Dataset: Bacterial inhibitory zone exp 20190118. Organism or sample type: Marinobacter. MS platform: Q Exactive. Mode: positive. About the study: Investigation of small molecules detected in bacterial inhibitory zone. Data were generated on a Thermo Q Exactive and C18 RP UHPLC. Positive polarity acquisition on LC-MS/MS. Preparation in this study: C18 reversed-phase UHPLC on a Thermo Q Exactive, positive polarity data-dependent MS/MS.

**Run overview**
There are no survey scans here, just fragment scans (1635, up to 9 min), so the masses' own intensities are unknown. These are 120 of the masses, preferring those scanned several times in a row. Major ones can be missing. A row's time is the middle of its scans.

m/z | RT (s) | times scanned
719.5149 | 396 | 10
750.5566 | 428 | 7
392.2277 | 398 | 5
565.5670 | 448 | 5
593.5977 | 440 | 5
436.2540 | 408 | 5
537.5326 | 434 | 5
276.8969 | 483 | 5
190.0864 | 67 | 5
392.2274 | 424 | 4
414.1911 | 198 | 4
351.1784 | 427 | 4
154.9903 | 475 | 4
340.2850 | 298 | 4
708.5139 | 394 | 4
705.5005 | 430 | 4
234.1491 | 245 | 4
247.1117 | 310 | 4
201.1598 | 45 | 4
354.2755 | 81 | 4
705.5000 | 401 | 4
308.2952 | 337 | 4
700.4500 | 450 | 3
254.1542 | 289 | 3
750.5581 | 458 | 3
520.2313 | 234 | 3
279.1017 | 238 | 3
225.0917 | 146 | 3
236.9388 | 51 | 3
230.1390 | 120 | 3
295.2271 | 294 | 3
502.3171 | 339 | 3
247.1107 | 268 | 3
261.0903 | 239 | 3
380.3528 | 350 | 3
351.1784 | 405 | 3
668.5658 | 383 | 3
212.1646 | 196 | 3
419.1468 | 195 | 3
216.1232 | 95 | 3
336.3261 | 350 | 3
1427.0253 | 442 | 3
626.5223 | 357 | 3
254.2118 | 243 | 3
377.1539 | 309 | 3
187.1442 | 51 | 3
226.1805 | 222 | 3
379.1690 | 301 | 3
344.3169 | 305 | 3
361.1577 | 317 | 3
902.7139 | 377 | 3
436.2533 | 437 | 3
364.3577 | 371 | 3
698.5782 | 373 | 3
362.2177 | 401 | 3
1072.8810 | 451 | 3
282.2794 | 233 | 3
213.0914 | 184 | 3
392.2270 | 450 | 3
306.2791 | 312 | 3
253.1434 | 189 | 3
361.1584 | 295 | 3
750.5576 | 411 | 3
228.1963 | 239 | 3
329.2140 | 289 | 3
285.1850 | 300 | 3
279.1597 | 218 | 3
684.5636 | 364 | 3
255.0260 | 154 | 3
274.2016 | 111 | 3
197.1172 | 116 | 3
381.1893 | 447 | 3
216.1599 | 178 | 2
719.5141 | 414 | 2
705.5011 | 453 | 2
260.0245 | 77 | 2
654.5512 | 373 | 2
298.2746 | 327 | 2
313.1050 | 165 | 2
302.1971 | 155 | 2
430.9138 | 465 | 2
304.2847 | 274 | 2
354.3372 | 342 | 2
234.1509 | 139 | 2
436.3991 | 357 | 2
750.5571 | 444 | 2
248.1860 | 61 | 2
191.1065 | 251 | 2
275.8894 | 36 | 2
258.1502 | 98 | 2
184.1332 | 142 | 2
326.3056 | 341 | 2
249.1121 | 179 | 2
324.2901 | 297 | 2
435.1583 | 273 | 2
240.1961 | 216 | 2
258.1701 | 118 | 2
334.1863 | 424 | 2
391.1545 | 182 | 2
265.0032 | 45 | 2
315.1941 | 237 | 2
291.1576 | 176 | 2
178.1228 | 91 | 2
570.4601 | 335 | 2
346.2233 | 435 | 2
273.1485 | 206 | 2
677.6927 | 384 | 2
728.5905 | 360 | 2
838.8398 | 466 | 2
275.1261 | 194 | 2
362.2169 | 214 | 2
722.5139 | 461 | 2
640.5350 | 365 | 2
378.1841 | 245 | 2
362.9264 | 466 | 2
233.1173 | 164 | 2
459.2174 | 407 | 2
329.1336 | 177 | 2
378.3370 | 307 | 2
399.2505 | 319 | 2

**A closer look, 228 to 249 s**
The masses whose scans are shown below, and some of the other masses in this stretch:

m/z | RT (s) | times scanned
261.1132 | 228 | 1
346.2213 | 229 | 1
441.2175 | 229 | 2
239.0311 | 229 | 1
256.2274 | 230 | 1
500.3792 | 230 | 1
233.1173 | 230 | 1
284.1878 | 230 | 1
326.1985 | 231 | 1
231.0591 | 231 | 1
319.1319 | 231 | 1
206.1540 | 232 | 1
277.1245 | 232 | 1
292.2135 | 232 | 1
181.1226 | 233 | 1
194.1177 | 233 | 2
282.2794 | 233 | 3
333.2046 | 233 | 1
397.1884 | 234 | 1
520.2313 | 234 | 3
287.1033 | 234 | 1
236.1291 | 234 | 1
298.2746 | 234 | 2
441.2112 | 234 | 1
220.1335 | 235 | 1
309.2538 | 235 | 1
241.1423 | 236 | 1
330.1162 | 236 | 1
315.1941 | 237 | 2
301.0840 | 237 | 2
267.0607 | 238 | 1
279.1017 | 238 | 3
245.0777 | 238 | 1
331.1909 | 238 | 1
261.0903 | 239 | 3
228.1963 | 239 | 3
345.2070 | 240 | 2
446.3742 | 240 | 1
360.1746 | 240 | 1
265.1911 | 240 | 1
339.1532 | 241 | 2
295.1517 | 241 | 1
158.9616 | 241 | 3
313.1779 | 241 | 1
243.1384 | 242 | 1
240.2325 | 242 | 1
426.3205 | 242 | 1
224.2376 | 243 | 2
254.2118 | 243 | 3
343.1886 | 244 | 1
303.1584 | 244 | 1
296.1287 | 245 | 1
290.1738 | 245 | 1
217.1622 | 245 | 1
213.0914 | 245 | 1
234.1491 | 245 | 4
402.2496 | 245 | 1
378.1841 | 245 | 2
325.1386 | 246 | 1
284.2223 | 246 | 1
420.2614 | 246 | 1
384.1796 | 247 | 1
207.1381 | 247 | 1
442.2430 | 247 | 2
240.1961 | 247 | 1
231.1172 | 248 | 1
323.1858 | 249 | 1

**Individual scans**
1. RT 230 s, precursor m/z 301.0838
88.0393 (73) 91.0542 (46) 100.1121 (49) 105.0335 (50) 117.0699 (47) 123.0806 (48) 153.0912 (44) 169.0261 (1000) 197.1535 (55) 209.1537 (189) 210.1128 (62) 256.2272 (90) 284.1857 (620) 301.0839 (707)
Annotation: Ion C18H14NaO3+, likely [M+Na]+ of C18H14O3; structure open. This ion alone may not settle the call.
Peak assignments: 91.0542 C7H7+ | 105.0335 C7H5O+ | 117.0699 C9H9+ | 169.0261 C9H6NaO2+ | 301.0839 C18H14NaO3+ (precursor)

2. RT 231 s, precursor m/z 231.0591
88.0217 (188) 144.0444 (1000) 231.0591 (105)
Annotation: Tentatively 3-(4,5-dihydro-1,3-thiazole-2-carbonyl)-1H-indole, O=C(C1=NCCS1)c1c[nH]c2ccccc12 (C12H10N2OS, [M+H]+). Class: Indoles and derivatives.
Possible structures for C12H10N2OS [M+H]+ (probability): 3-(4,5-dihydro-1,3-thiazole-2-carbonyl)-1H-indole, O=C(C1=NCCS1)c1c[nH]c2ccccc12 0.55 | something else 0.45
Peak assignments: 88.0217 C3H6NS+ | 144.0444 C9H6NO+ (loss of C3H5NS) | 231.0591 C12H11N2OS+ (precursor)

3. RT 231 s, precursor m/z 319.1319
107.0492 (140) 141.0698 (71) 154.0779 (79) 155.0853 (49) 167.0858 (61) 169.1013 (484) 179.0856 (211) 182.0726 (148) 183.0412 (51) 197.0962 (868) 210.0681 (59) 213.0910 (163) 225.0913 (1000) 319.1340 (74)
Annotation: Tentative formulas, best first: C21H19O3+ 0.56; C16H20ClN4O+ 0.21; C13H23N2O5S+ 0.12. Assuming C21H19O3+: peaks explained: 225.0913 C15H13O2+, 213.0910 C14H13O2+, 197.0962 C14H13O+, 179.0856 C14H11+, 169.1013 C13H13+, 167.0858 C13H11+, 155.0853 C12H11+, 141.0698 C11H9+, 107.0492 C7H7O+.

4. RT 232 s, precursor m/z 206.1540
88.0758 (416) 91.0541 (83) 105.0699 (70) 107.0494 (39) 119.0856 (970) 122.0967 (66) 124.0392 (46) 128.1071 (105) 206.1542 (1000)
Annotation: Ion C13H20NO+, likely [M+H]+ of C13H19NO; structure open.
Peak assignments: 88.0758 C4H10NO+ | 91.0541 C7H7+ | 105.0699 C8H9+ | 119.0856 C9H11+ (loss of C4H9NO) | 122.0967 C8H12N+ (loss of C5H8O) | 128.1071 C7H14NO+ (loss of C6H6) | 206.1542 C13H20NO+ (precursor)

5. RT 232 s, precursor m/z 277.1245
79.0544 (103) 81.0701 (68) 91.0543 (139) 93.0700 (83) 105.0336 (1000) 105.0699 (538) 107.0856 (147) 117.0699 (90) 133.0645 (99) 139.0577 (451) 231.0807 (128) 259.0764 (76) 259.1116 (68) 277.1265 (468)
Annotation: Ion C16H21O2S+, likely [M+H]+ of C16H20O2S; structure open.
Peak assignments: 79.0544 C6H7+ | 81.0701 C6H9+ | 91.0543 C7H7+ | 93.0700 C7H9+ | 105.0336 C7H5O+ | 105.0699 C8H9+ | 107.0856 C8H11+ | 117.0699 C9H9+ | 133.0645 C9H9O+ | 139.0577 C8H11S+ | 277.1265 C16H21O2S+ (precursor)

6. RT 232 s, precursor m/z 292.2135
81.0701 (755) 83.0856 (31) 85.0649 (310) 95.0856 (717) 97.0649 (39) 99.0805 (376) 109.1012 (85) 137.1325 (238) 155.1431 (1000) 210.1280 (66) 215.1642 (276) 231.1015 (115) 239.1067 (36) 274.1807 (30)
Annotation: Ion C14H30NO5+, likely [M+NH4]+ of C14H26O5; structure open.
Peak assignments: 81.0701 C6H9+ | 85.0649 C5H9O+ | 95.0856 C7H11+ | 99.0805 C6H11O+ | 109.1012 C8H13+ | 137.1325 C10H17+ | 155.1431 C10H19O+ | 215.1642 C12H23O3+ (loss of C2H7NO2)

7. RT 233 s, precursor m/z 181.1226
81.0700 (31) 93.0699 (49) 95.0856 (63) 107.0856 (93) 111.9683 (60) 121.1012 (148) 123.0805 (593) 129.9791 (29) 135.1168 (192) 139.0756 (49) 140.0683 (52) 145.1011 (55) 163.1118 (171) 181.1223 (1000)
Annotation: Composition C11H17O2+; not identified further.
Peak assignments: 81.0700 C6H9+ | 93.0699 C7H9+ (loss of C4H8O2) | 95.0856 C7H11+ (loss of C4H6O2) | 107.0856 C8H11+ (loss of C3H6O2) | 121.1012 C9H13+ (loss of C2H4O2) | 123.0805 C8H11O+ (loss of C3H6O) | 135.1168 C10H15+ (loss of CH2O2) | 139.0756 C8H11O2+ (loss of C3H6) | 145.1011 C11H13+ (loss of 2 H2O) | 163.1118 C11H15O+ (loss of H2O) | 181.1223 C11H17O2+ (precursor)

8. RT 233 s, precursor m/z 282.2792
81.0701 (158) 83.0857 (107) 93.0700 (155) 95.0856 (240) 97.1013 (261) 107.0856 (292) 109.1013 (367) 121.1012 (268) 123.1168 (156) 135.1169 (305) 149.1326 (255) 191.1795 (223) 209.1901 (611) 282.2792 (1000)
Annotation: Composition C18H36NO+; not identified further.
Peak assignments: 81.0701 C6H9+ | 83.0857 C6H11+ | 93.0700 C7H9+ | 95.0856 C7H11+ | 97.1013 C7H13+ | 107.0856 C8H11+ | 109.1013 C8H13+ | 121.1012 C9H13+ | 123.1168 C9H15+ | 135.1169 C10H15+ | 149.1326 C11H17+ | 209.1901 C14H25O+ (loss of C4H11N) | 282.2792 C18H36NO+ (precursor)

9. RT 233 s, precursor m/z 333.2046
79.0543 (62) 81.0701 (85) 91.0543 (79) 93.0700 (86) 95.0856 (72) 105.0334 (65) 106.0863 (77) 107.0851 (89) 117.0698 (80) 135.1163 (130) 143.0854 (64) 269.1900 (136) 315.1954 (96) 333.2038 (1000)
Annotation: Neutral losses: H2O to 315.1954, CH2O2 + H2O to 269.1900. Low-mass fragments fit 143.0854 C11H11+, 135.1163 C10H15+, 117.0698 C9H9+, 107.0851 C8H11+, 106.0863 C4H12NO2+, 95.0856 C7H11+, 93.0700 C7H9+, 91.0543 C7H7+, 81.0701 C6H9+, 79.0543 C6H7+. Often a marker: 91.0543 (benzyl or tropylium); isomers are possible.

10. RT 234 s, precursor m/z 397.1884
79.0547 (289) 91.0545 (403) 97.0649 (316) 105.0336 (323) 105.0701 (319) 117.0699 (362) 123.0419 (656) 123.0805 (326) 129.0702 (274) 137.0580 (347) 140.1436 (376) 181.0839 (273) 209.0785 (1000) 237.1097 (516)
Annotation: Low-mass fragments fit 140.1436 C9H18N+, 129.0702 C10H9+, 117.0699 C9H9+, 105.0701 C8H9+, 97.0649 C6H9O+, 91.0545 C7H7+, 79.0547 C6H7+. Often a marker: 91.0545 (benzyl or tropylium); isomers are possible.

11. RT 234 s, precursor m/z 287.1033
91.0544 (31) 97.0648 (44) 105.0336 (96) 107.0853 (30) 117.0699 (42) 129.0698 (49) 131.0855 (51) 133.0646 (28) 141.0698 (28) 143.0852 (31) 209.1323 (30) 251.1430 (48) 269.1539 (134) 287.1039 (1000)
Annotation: Low-mass fragments fit 143.0852 C11H11+, 141.0698 C11H9+, 131.0855 C10H11+, 129.0698 C10H9+, 117.0699 C9H9+, 107.0853 C8H11+, 91.0544 C7H7+. Often a marker: 91.0544 (benzyl or tropylium); isomers are possible.

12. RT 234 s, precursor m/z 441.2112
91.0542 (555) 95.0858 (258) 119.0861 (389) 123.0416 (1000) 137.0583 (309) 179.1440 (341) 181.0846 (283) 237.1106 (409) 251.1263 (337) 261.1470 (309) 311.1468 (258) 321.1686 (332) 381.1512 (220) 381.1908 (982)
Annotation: Ion C20H34NaO9+, likely [M+Na]+ of C20H34O9; structure open. This scan alone may not settle the call.
Peak assignments: 91.0542 C7H7+ | 95.0858 C7H11+ | 119.0861 C9H11+ | 123.0416 C5H8NaO2+ | 137.0583 C6H10NaO2+ | 179.1440 C12H19O+ | 181.0846 C8H14NaO3+ | 237.1106 C11H18NaO4+ | 251.1263 C12H20NaO4+ | 261.1470 C14H22NaO3+ | 311.1468 C14H24NaO6+ | 381.1512 C17H26NaO8+ (loss of C3H8O)

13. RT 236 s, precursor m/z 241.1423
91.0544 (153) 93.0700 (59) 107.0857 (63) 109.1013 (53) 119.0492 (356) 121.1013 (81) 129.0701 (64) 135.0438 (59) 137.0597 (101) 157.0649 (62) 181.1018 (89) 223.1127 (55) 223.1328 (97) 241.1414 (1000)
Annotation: Tentative formulas, best first: C13H21O4+ 0.70. If right, neutral C13H20O4, [M+H]+. Assuming C13H21O4+: assigned ions: 223.1328 C13H19O3+, 157.0649 C11H9O+, 137.0597 C8H9O2+, 129.0701 C10H9+, 121.1013 C9H13+, 119.0492 C8H7O+, 109.1013 C8H13+, 107.0857 C8H11+, 93.0700 C7H9+, 91.0544 C7H7+. Neutral losses: H2O to 223.1328, C5H8O4 to 109.1013.

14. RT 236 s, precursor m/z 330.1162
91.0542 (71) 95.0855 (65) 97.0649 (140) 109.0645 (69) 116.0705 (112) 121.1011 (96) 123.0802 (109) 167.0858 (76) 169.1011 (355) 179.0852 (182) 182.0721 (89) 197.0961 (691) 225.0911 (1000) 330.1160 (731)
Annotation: Ion formula probably C18H20NO3S+.
Peak assignments: 91.0542 C7H7+ | 95.0855 C7H11+ | 97.0649 C6H9O+ | 109.0645 C7H9O+ | 116.0705 C5H10NO2+ | 121.1011 C9H13+ | 123.0802 C8H11O+ | 167.0858 C13H11+ | 169.1011 C13H13+ | 179.0852 C14H11+ | 197.0961 C14H13O+ | 225.0911 C15H13O2+ | 330.1160 C18H20NO3S+ (precursor)

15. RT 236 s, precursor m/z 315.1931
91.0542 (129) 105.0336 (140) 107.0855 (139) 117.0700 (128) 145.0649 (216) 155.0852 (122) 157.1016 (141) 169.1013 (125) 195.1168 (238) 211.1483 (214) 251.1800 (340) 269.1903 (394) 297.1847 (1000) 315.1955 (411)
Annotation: Low-mass fragments fit 117.0700 C9H9+, 107.0855 C8H11+, 91.0542 C7H7+.

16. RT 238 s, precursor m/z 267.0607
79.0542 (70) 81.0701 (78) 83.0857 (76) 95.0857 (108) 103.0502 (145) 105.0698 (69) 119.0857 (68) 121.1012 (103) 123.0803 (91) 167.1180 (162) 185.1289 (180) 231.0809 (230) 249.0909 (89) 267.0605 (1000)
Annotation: Low-mass fragments fit 105.0698 C8H9+, 103.0502 C3H7N2O2+, 81.0701 C6H9+, 79.0542 C6H7+.

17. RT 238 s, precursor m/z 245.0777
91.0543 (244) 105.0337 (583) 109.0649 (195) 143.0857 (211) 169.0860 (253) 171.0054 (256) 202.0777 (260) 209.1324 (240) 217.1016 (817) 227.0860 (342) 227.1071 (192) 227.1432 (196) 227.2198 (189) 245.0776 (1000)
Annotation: Ion formula probably C12H14NaO4+. The call may need more than this one scan.
Peak assignments: 91.0543 C7H7+ | 105.0337 C7H5O+ | 109.0649 C7H9O+ | 143.0857 C11H11+ | 169.0860 C9H13O3+ (loss of C3HNaO) | 245.0776 C12H14NaO4+ (precursor)

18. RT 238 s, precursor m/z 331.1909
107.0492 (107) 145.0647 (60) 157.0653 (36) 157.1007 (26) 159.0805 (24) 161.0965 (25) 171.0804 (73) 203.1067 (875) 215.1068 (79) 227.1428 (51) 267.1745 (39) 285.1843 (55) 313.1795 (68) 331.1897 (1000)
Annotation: Tentatively 15-Hydroxy-7-oxodehydroabietic acid, CC(C)(O)c1ccc2c(c1)C(=O)CC1C(C)(C(=O)O)CCCC21C or a related isomer (C20H26O4, [M+H]+).
Possible structures for C20H26O4 [M+H]+ (probability): 15-Hydroxy-7-oxodehydroabietic acid, CC(C)(O)c1ccc2c(c1)C(=O)CC1C(C)(C(=O)O)CCCC21C 0.39 | something else 0.61
Peak assignments: 107.0492 C7H7O+ | 145.0647 C10H9O+ | 157.0653 C11H9O+ | 171.0804 C12H11O+ | 203.1067 C13H15O2+ | 215.1068 C14H15O2+ | 227.1428 C16H19O+ | 267.1745 C19H23O+ (loss of CH2O2 + H2O) | 285.1843 C19H25O2+ (loss of CH2O2) | 313.1795 C20H25O3+ (loss of H2O) | 331.1897 C20H27O4+ (precursor)

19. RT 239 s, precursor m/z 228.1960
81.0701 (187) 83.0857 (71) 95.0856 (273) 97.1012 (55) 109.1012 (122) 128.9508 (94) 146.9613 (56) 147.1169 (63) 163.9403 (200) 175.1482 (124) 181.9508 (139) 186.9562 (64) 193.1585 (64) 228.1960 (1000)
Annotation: Neutral losses: H2O + NH3 to 193.1585. Low-mass fragments fit 109.1012 C8H13+, 97.1012 C7H13+, 95.0856 C7H11+, 83.0857 C6H11+, 81.0701 C6H9+.

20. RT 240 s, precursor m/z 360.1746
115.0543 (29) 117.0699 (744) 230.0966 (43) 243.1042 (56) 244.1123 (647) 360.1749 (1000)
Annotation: Ion C27H22N+, likely [M+H]+ of C27H21N; structure open.
Peak assignments: 117.0699 C9H9+ | 230.0966 C17H12N+ | 244.1123 C18H14N+ | 360.1749 C27H22N+ (precursor)

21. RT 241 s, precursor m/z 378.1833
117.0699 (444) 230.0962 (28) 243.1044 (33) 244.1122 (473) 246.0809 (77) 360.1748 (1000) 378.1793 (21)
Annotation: Tentative formulas, best first: C19H28N3O3S+ 0.22. Low-mass fragments fit 117.0699 C9H9+.

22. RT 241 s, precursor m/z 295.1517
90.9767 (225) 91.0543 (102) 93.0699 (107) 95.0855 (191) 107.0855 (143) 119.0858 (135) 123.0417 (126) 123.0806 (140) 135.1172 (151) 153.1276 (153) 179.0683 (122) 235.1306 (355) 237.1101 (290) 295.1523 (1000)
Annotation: Ion formula probably C14H24NaO5+.
Peak assignments: 91.0543 C7H7+ | 93.0699 C7H9+ | 95.0855 C7H11+ | 107.0855 C8H11+ | 119.0858 C9H11+ | 123.0417 C5H8NaO2+ | 123.0806 C8H11O+ | 135.1172 C10H15+ | 153.1276 C10H17O+ | 179.0683 C8H12NaO3+ | 235.1306 C12H20NaO3+ (loss of C2H4O2) | 237.1101 C11H18NaO4+ (loss of C3H6O) | 295.1523 C14H24NaO5+ (precursor)

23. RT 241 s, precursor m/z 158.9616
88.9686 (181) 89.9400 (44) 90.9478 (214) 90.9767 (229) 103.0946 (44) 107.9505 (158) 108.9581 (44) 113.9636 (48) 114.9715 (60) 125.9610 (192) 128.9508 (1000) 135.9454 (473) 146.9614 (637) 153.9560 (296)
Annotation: Reads as salt cluster ion.

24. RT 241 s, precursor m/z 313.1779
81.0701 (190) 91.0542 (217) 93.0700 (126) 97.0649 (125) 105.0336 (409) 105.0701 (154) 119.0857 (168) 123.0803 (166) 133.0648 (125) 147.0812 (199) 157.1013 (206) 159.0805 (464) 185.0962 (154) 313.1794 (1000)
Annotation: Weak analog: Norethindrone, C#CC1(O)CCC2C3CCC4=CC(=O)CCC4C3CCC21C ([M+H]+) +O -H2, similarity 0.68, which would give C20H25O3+. Tentative formulas, best first: C18H26NaO3+ 0.14. Low-mass fragments fit 157.1013 C12H13+, 119.0857 C9H11+, 105.0701 C8H9+, 97.0649 C6H9O+, 93.0700 C7H9+, 91.0542 C7H7+, 81.0701 C6H9+. Often a marker: 91.0542 (benzyl or tropylium); isomers are possible.

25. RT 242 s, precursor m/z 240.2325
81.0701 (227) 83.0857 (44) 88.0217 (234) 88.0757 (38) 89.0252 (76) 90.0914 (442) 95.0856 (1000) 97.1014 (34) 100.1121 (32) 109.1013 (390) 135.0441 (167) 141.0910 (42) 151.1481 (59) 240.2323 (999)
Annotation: Ion C15H30NO+, likely [M+H]+ of C15H29NO; structure open.
Peak assignments: 81.0701 C6H9+ | 83.0857 C6H11+ | 90.0914 C4H12NO+ | 95.0856 C7H11+ | 109.1013 C8H13+ | 151.1481 C11H19+ (loss of C4H11NO) | 240.2323 C15H30NO+ (precursor)

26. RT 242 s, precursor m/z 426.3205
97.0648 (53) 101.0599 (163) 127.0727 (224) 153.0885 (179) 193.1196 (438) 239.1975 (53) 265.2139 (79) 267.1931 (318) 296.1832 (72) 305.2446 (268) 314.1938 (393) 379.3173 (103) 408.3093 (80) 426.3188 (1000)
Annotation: Neutral losses: H2O to 408.3093. Low-mass fragments fit 101.0599 C5H9O2+.

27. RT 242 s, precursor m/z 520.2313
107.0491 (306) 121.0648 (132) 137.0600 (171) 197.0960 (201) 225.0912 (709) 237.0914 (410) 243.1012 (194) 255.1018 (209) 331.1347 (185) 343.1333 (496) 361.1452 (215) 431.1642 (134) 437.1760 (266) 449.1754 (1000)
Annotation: Ion formula probably C30H34NO7+.
Peak assignments: 107.0491 C7H7O+ | 121.0648 C8H9O+ | 137.0600 C8H9O2+ | 197.0960 C14H13O+ | 225.0912 C15H13O2+ | 237.0914 C16H13O2+ | 243.1012 C15H15O3+ | 255.1018 C16H15O3+ | 331.1347 C22H19O3+ | 343.1333 C23H19O3+ | 361.1452 C23H21O4+ | 431.1642 C30H23O3+ | 437.1760 C29H25O4+ | 449.1754 C30H25O4+

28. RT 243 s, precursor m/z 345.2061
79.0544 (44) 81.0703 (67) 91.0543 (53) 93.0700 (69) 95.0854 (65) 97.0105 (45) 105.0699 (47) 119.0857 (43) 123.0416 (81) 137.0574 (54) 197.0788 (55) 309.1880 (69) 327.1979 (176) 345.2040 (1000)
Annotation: Composition C21H29O4+; not identified further.
Peak assignments: 79.0544 C6H7+ | 81.0703 C6H9+ | 91.0543 C7H7+ | 93.0700 C7H9+ | 95.0854 C7H11+ | 105.0699 C8H9+ | 119.0857 C9H11+ | 345.2040 C21H29O4+ (precursor)

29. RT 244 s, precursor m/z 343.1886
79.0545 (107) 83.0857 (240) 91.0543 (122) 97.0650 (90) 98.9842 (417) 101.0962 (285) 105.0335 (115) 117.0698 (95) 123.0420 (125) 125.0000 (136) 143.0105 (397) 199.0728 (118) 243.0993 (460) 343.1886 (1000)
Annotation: Ion formula probably C21H27O4+.
Peak assignments: 79.0545 C6H7+ | 83.0857 C6H11+ | 91.0543 C7H7+ | 97.0650 C6H9O+ | 101.0962 C6H13O+ | 105.0335 C7H5O+ | 117.0698 C9H9+ | 343.1886 C21H27O4+ (precursor)

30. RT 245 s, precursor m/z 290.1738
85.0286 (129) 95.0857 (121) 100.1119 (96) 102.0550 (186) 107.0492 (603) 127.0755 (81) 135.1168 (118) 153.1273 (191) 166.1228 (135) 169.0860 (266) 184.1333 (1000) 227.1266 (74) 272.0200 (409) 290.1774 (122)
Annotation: Ion formula probably C17H24NO3+.
Peak assignments: 85.0286 C4H5O2+ | 95.0857 C7H11+ | 100.1119 C6H14N+ | 102.0550 C4H8NO2+ | 107.0492 C7H7O+ | 127.0755 C7H11O2+ | 135.1168 C10H15+ | 153.1273 C10H17O+ | 166.1228 C10H16NO+ | 169.0860 C9H13O3+ | 184.1333 C10H18NO2+ | 290.1774 C17H24NO3+ (precursor)

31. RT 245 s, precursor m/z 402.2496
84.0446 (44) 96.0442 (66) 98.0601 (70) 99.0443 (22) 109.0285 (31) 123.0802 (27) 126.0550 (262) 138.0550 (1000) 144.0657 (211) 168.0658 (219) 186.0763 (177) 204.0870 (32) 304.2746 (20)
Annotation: Ion C20H36NO7+, likely [M+H]+ of C20H35NO7; structure open. Class: Organooxygen compounds.
Peak assignments: 84.0446 C4H6NO+ | 96.0442 C5H6NO+ | 98.0601 C5H8NO+ | 126.0550 C6H8NO2+ | 138.0550 C7H8NO2+ | 144.0657 C6H10NO3+ | 168.0658 C8H10NO3+ | 186.0763 C8H12NO4+

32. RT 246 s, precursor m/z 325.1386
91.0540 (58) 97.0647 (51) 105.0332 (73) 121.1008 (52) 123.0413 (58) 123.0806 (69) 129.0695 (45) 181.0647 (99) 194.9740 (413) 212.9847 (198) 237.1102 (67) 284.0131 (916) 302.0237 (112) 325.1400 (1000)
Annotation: Low-mass fragments fit 123.0806 C8H11O+, 121.1008 C9H13+, 91.0540 C7H7+.

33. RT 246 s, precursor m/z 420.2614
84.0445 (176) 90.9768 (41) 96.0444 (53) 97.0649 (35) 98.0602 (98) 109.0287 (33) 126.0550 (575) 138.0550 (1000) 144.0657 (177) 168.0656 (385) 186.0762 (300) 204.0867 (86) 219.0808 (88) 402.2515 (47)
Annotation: Ion C20H38NO8+, likely [M+H]+ of C20H37NO8; structure open.
Possible structures for C20H37NO8 [M+H]+ (probability): CC(=O)N(C(=O)CCCCCCCCCCCO)C1C(O)OC(CO)C(O)C1O (in silico) 0.12 | CC(=O)NC1C(OCCCCCCCCCCCC(=O)O)OC(CO)C(O)C1O (in silico) 0.03 | something else 0.85
Peak assignments: 84.0445 C4H6NO+ | 96.0444 C5H6NO+ | 98.0602 C5H8NO+ | 126.0550 C6H8NO2+ | 138.0550 C7H8NO2+ | 144.0657 C6H10NO3+ | 168.0656 C8H10NO3+ | 186.0762 C8H12NO4+ | 204.0867 C8H14NO5+ | 219.0808 C16H11O+

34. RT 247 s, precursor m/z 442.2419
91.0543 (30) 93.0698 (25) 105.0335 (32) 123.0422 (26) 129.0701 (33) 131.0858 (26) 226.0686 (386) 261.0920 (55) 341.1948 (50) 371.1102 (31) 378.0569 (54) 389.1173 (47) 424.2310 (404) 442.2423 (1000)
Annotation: Elutes with scan 33, and together they fit one molecule, C20H37NO8, as [M+H]+ there and [M+Na]+ here. So this ion is probably C20H37NNaO8+.
Peak assignments: 91.0543 C7H7+ | 93.0698 C7H9+ | 105.0335 C7H5O+ | 123.0422 C5H8NaO2+ | 129.0701 C10H9+ | 131.0858 C10H11+ | 226.0686 C8H13NNaO5+ | 424.2310 C20H35NNaO7+ (loss of H2O) | 442.2423 C20H37NNaO8+ (precursor)

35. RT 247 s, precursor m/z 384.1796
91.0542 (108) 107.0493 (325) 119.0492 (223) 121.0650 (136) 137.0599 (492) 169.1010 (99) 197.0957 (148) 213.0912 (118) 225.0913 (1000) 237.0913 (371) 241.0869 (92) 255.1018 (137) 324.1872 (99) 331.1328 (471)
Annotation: Tentatively 2,6-bis[[2-hydroxy-3-(hydroxymethyl)phenyl]methyl]phenol, OCc1cccc(Cc2cccc(Cc3cccc(CO)c3O)c2O)c1O or a related isomer (C22H22O5, [M+NH4]+).
Possible structures for C22H22O5 [M+NH4]+ (probability): 2,6-bis[[2-hydroxy-3-(hydroxymethyl)phenyl]methyl]phenol, OCc1cccc(Cc2cccc(Cc3cccc(CO)c3O)c2O)c1O 0.27 | something else 0.73
Peak assignments: 91.0542 C7H7+ | 107.0493 C7H7O+ | 119.0492 C8H7O+ | 121.0650 C8H9O+ | 137.0599 C8H9O2+ | 169.1010 C13H13+ | 197.0957 C14H13O+ | 213.0912 C14H13O2+ | 225.0913 C15H13O2+ | 237.0913 C16H13O2+ | 241.0869 C15H13O3+ | 255.1018 C16H15O3+ | 331.1328 C22H19O3+ (loss of 2 H2O + NH3)

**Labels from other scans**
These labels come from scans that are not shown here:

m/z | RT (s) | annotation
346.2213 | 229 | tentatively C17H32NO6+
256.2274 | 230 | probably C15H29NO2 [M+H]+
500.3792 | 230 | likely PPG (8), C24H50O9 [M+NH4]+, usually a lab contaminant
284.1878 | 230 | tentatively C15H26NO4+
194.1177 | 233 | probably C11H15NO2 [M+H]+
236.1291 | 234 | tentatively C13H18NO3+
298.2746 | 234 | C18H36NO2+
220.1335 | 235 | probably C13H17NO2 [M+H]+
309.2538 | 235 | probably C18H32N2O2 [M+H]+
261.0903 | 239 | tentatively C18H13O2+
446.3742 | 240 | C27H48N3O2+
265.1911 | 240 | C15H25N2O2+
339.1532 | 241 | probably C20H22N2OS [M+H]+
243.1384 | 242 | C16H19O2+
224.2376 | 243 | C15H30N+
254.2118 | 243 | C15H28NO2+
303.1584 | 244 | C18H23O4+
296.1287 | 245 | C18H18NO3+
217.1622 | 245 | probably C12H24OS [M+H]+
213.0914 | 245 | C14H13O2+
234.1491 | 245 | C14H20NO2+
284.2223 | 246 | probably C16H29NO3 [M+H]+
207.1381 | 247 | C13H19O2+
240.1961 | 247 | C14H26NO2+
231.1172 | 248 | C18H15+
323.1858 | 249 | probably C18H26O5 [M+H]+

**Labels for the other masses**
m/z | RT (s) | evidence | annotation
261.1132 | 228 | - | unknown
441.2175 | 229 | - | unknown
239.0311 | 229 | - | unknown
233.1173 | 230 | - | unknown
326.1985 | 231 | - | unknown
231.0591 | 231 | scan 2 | tentatively 3-(4,5-dihydro-1,3-thiazole-2-carbonyl)-1H-indole, C12H10N2OS [M+H]+
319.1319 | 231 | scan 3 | unknown
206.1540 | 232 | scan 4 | probably C13H19NO [M+H]+
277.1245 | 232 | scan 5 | probably C16H20O2S [M+H]+
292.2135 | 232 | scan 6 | probably C14H26O5 [M+NH4]+
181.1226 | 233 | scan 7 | C11H17O2+
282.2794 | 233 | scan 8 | C18H36NO+
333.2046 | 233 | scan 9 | unknown
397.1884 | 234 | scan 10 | unknown
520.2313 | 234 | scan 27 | tentatively C30H34NO7+
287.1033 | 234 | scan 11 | unknown
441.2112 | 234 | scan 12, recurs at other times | probably C20H34O9 [M+Na]+ (perhaps background, or a peak's tail)
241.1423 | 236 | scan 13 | unknown
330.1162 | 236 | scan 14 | tentatively C18H20NO3S+
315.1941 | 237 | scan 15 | unknown
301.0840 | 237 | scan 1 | probably C18H14O3 [M+Na]+
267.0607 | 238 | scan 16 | unknown
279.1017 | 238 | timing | probably [M+H]+ of the molecule that gives 301.0840 (C18H14O3)
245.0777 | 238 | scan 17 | tentatively C12H14NaO4+
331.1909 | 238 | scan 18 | tentatively 15-Hydroxy-7-oxodehydroabietic acid or an isomer, C20H26O4 [M+H]+
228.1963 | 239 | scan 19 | unknown
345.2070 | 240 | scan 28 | C21H29O4+
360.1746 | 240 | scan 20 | probably C27H21N [M+H]+
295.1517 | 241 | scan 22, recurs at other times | tentatively C14H24NaO5+ (perhaps background, or a peak's tail)
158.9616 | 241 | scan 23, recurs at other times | probably a salt cluster ion (perhaps background, or a peak's tail)
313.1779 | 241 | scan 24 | unknown
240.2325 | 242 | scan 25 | probably C15H29NO [M+H]+
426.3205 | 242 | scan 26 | unknown
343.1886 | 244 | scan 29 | tentatively C21H27O4+
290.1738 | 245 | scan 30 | tentatively C17H24NO3+
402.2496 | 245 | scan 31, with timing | probably [M+H-H2O]+ of the molecule that gives 420.2614 (C20H37NO8)
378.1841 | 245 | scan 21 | unknown
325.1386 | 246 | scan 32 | unknown
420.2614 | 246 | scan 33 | probably C20H37NO8 [M+H]+
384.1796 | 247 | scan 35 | tentatively 2,6-bis[[2-hydroxy-3-(hydroxymethyl)phenyl]methyl]phenol or an isomer, C22H22O5 [M+NH4]+
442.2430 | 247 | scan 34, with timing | probably [M+Na]+ of the molecule that gives 420.2614 (C20H37NO8)

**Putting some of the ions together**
- At 237 s, 2 masses probably come from one molecule, C18H14O3: 301.0840 [M+Na]+ and 279.1017 [M+H]+.
- At 246 s, 3 masses probably come from one molecule, C20H37NO8: 420.2614 [M+H]+, 442.2430 [M+Na]+ and 402.2496 [M+H-H2O]+.